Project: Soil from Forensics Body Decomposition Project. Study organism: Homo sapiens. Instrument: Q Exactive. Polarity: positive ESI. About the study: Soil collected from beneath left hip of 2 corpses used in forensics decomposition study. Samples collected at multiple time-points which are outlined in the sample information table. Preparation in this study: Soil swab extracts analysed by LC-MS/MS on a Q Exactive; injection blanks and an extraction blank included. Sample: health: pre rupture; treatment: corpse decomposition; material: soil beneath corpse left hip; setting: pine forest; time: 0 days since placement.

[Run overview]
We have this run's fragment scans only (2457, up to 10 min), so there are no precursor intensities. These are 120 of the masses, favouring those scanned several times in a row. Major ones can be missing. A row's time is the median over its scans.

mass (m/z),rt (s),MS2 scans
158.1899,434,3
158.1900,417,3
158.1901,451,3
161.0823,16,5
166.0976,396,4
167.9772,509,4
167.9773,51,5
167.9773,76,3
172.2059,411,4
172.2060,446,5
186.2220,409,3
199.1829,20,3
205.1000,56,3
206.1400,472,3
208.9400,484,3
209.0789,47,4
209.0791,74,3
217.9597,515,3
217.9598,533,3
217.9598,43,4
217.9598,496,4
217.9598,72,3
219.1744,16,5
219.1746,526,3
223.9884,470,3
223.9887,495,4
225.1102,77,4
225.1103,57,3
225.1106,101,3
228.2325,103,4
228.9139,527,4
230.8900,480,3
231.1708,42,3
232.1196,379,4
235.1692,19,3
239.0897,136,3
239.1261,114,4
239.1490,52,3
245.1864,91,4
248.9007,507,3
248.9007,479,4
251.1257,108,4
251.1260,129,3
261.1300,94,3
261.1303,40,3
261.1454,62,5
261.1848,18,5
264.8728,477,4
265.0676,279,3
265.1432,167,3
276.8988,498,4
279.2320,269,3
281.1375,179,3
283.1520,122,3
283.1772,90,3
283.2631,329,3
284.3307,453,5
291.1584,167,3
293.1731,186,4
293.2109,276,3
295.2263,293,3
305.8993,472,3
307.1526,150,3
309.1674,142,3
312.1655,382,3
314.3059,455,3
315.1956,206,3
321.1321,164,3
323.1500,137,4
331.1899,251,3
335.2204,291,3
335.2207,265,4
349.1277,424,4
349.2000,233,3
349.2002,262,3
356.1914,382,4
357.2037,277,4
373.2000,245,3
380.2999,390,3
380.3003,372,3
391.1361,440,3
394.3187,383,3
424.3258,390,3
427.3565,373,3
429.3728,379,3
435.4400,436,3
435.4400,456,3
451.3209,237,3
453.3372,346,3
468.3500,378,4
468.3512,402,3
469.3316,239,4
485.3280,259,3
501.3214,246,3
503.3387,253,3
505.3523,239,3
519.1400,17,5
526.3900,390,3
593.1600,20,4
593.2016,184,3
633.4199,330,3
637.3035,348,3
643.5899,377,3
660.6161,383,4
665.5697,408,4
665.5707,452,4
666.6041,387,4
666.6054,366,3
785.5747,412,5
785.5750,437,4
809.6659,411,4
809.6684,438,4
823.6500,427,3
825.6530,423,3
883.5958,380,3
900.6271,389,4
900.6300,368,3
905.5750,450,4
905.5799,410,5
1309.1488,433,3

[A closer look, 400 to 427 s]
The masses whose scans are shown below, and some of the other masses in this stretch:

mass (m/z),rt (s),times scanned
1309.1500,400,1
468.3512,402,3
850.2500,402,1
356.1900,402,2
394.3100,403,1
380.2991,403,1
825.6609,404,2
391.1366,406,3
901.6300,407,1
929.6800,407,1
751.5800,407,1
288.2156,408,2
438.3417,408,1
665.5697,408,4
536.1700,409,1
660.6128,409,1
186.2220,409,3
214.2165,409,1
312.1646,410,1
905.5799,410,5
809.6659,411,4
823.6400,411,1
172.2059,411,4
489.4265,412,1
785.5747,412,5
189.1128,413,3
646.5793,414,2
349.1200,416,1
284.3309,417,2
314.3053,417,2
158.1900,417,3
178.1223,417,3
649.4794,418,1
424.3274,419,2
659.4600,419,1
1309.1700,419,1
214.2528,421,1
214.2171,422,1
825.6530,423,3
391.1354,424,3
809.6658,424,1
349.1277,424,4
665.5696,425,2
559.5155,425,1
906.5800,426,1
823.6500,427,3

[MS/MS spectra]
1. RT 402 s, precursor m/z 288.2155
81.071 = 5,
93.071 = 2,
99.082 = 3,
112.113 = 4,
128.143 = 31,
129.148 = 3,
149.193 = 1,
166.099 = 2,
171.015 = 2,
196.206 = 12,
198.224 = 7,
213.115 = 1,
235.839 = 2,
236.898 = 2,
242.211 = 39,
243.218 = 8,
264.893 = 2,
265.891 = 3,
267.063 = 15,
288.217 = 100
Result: Best ion formula, uncertain: C15H30NO4+. Estimated probability 0.76.
Annotated peaks:
  81.071 C6H9+
  99.082 C6H11O+
  112.113 C7H14N+
  128.143 C8H18N+
  196.206 C13H26N+
  242.211 C14H28NO2+
  288.217 precursor

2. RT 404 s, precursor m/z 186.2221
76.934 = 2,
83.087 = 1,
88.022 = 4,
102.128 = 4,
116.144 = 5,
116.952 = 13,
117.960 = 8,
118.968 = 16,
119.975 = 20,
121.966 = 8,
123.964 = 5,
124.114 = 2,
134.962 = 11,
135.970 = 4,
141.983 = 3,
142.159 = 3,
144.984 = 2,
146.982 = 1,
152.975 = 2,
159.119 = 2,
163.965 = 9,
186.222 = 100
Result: Best ion formula, uncertain: C12H28N+. May be an in-source fragment.

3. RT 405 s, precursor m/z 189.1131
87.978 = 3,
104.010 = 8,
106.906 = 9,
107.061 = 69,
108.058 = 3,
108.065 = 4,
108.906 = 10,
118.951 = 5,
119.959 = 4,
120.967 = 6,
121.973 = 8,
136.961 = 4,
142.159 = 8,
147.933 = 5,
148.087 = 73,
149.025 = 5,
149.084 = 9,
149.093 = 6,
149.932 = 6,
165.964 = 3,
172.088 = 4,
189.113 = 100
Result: Best ion formula, uncertain: C10H13N4+. Estimated probability 0.50.
Annotated peaks:
  107.061 C6H7N2+
  148.087 C8H10N3+
  172.088 C10H10N3+
  189.113 precursor

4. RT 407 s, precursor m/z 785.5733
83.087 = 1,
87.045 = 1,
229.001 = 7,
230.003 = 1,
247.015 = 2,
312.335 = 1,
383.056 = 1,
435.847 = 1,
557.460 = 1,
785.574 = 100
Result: By mass alone: 87.045 C4H7O2+, 83.087 C6H11+.

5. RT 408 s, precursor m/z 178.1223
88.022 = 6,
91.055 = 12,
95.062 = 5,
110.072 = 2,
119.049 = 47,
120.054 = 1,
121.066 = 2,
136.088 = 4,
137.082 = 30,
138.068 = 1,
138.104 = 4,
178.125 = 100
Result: Neutral losses: C3H9N to 119.049. By mass alone: 91.055 C7H7+. Often a marker: 91.055 (benzyl or tropylium); isomers are possible.

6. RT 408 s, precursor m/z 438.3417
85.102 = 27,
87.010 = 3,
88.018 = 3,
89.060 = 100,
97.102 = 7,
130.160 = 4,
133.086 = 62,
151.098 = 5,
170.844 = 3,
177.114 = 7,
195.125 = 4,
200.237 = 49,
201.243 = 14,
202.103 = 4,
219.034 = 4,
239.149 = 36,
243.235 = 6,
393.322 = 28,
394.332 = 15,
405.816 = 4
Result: Neutral losses: CH3NO to 393.322. By mass alone: 97.102 C7H13+, 89.060 C4H9O2+, 85.102 C6H13+. Often a marker: 89.060 (polyethylene glycol unit); isomers are possible. Tentative formulas, best first: C22H48NO7+ 0.45.

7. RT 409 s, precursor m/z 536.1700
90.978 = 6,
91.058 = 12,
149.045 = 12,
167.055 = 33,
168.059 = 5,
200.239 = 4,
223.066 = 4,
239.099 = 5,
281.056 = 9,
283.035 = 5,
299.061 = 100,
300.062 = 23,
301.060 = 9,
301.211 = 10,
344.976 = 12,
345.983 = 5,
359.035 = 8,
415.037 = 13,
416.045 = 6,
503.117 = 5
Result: Likely siloxane background ion. Estimated probability 0.95.

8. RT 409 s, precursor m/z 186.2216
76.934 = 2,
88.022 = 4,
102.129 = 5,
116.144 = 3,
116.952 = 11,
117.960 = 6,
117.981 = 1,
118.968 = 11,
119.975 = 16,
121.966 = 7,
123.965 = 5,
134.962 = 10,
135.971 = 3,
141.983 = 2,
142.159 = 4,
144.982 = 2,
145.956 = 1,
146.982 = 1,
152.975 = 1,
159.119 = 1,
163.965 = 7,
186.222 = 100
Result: Best ion formula, uncertain: C12H28N+. May be an in-source fragment.

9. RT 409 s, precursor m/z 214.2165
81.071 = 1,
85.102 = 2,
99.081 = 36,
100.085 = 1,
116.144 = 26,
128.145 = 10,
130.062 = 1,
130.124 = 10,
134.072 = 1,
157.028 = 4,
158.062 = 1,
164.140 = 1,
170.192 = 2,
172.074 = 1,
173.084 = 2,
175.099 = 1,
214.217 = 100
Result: Tentative formulas, best first: C13H28NO+ 0.68. If right, neutral C13H27NO, [M+H]+. Under C13H28NO+: fragment formulas: 116.144 C7H18N+, 99.081 C6H11O+, 85.102 C6H13+, 81.071 C6H9+.

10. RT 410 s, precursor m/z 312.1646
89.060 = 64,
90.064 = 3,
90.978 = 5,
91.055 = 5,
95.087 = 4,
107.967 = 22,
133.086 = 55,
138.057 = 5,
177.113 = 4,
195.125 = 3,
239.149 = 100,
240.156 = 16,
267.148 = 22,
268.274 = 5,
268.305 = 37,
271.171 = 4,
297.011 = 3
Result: By mass alone: 89.060 C4H9O2+. Often a marker: 89.060 (polyethylene glycol unit); isomers are possible. Tentative formulas, best first: C12H26NO8+ 0.34.

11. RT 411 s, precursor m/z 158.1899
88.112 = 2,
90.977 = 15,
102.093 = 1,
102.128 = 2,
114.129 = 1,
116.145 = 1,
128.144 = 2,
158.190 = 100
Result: Best ion formula, uncertain: C10H24N+. This scan alone may not settle the call.

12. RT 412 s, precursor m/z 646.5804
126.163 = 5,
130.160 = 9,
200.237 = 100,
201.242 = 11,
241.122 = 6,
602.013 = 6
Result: Tentative formulas, best first: C41H76NO4+ 0.09.

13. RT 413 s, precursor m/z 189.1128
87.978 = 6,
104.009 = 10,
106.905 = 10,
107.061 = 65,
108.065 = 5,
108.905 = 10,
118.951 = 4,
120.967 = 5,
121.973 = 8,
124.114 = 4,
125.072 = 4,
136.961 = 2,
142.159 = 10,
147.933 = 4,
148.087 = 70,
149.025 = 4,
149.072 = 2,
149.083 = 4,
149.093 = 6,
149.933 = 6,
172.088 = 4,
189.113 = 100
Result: Best ion formula, uncertain: C10H13N4+. Estimated probability 0.50.
Annotated peaks:
  107.061 C6H7N2+
  148.087 C8H10N3+
  149.083 C7H9N4+
  172.088 C10H10N3+
  189.113 precursor

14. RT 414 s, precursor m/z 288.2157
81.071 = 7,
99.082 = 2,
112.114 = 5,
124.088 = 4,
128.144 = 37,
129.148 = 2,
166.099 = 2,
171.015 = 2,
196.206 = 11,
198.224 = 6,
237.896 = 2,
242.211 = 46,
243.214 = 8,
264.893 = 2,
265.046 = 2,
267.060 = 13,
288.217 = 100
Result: Best ion formula, uncertain: C15H30NO4+. Estimated probability 0.76.
Annotated peaks:
  81.071 C6H9+
  128.144 C8H18N+
  196.206 C13H26N+
  242.211 C14H28NO2+
  288.217 precursor

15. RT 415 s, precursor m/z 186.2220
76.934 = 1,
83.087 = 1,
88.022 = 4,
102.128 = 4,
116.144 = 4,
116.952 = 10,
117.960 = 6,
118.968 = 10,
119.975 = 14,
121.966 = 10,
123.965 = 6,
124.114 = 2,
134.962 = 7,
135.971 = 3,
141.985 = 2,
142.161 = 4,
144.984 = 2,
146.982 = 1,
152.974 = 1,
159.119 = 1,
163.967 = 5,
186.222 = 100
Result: Best ion formula, uncertain: C12H28N+. May be an in-source fragment.

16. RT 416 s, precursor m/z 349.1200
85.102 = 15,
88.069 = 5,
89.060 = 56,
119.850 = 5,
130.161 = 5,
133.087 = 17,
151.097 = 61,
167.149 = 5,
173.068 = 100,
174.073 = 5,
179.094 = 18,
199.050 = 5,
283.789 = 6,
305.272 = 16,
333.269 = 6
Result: By mass alone: 89.060 C4H9O2+, 85.102 C6H13+. Often a marker: 89.060 (polyethylene glycol unit); isomers are possible.

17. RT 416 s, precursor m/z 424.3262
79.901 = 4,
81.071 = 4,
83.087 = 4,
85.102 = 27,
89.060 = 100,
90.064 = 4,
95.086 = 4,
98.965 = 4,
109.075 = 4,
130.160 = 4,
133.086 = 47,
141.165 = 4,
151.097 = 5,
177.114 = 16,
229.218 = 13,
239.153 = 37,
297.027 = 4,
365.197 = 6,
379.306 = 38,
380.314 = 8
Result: Best ion formula, uncertain: C21H46NO7+. Estimated probability 0.58.
Ranked candidates for C21H42O7 [M+NH4]+:
  CCCCCCCCCCOCCOCCOCCOCCOCCOC=O (in silico) (0.13)
  other (0.87)
Annotated peaks:
  85.102 C6H13+
  89.060 C4H9O2+
  151.097 C6H15O4+
  177.114 C11H15NO+•
  379.306 C20H43O6+

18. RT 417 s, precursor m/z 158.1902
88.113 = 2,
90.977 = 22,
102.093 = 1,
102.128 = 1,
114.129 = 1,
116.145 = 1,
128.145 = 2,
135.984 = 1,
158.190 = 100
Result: Best ion formula, uncertain: C10H24N+. This spectrum alone may not be enough to confirm it.

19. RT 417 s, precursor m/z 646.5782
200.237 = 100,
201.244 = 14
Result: Tentative formulas, best first: C41H76NO4+ 0.27.

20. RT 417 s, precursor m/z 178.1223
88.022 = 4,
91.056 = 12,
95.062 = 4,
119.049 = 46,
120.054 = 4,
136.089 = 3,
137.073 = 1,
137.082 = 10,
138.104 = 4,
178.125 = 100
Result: Neutral losses: C3H9N to 119.049. Tentative formulas, best first: C11H16NO+ 0.18.

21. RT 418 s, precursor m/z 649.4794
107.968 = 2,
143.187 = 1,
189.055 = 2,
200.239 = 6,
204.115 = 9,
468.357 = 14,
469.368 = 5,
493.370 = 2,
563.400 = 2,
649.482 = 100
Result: Best ion formula, uncertain: C40H66NaO5+. Estimated probability 0.66.
Annotated peaks:
  189.055 C11H9O3+
  204.115 C13H16O2+•
  493.370 C33H49O3+
  649.482 precursor

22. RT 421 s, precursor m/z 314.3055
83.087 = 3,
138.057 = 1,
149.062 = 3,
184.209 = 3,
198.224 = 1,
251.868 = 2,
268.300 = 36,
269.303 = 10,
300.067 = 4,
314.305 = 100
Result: Best ion formula, uncertain: C19H40NO2+. This spectrum alone may not be enough to confirm it. Estimated probability 0.69.
Ranked candidates for C19H39NO2 [M+H]+:
  CCCCCCCCCCCCCNC(C(=O)O)C(C)CC (0.08)
  CCCCCCCCCCCCNC(CCCCC)C(=O)O (in silico) (0.03)
  other (0.89)
Annotated peaks:
  83.087 C6H11+
  268.300 C18H38N+
  314.305 precursor

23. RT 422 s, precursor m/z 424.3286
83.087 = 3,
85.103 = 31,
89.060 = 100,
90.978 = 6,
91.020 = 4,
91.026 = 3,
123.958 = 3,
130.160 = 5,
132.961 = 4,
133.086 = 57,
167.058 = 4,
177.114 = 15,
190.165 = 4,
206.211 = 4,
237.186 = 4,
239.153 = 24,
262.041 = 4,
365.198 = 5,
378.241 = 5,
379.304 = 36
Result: Best ion formula, uncertain: C21H46NO7+. Estimated probability 0.58.
Ranked candidates for C21H42O7 [M+NH4]+:
  CCCCCCCCCCOCCOCCOCCOCCOCCOC=O (in silico) (0.13)
  other (0.87)
Annotated peaks:
  89.060 C4H9O2+
  177.114 C11H15NO+•
  379.304 C20H43O6+

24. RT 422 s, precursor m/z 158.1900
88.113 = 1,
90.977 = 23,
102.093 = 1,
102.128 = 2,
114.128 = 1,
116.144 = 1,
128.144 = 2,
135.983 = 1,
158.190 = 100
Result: Best ion formula, uncertain: C10H24N+. This spectrum alone may not be enough to confirm it.

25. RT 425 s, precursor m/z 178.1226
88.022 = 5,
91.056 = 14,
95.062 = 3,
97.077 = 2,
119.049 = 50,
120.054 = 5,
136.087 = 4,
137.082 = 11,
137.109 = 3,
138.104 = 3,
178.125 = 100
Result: Neutral losses: C3H9N to 119.049. Tentative formulas, best first: C11H16NO+ 0.20.

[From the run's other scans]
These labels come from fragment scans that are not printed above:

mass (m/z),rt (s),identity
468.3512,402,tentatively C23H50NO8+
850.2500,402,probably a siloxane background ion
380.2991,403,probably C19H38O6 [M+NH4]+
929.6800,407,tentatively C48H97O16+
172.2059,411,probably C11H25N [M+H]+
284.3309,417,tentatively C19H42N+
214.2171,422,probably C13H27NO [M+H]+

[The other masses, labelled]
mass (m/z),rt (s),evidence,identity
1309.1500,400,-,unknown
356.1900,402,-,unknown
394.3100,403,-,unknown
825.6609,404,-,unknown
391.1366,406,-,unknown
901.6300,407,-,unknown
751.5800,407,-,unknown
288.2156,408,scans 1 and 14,tentatively C15H30NO4+
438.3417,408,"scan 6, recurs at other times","unknown (perhaps background, or a peak's tail)"
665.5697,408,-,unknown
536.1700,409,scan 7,probably a siloxane background ion
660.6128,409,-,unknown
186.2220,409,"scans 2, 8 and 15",tentatively C12H28N+
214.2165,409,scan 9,unknown
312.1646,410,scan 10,unknown
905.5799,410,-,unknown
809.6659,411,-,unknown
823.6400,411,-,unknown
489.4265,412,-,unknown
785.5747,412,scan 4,unknown
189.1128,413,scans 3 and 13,tentatively C10H13N4+
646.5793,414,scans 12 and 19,unknown
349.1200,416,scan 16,unknown
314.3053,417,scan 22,tentatively C19H40NO2+
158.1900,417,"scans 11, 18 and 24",tentatively C10H24N+
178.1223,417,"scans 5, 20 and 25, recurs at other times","unknown (perhaps background, or a peak's tail)"
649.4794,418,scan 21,tentatively C40H66NaO5+
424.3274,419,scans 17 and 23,tentatively C21H46NO7+
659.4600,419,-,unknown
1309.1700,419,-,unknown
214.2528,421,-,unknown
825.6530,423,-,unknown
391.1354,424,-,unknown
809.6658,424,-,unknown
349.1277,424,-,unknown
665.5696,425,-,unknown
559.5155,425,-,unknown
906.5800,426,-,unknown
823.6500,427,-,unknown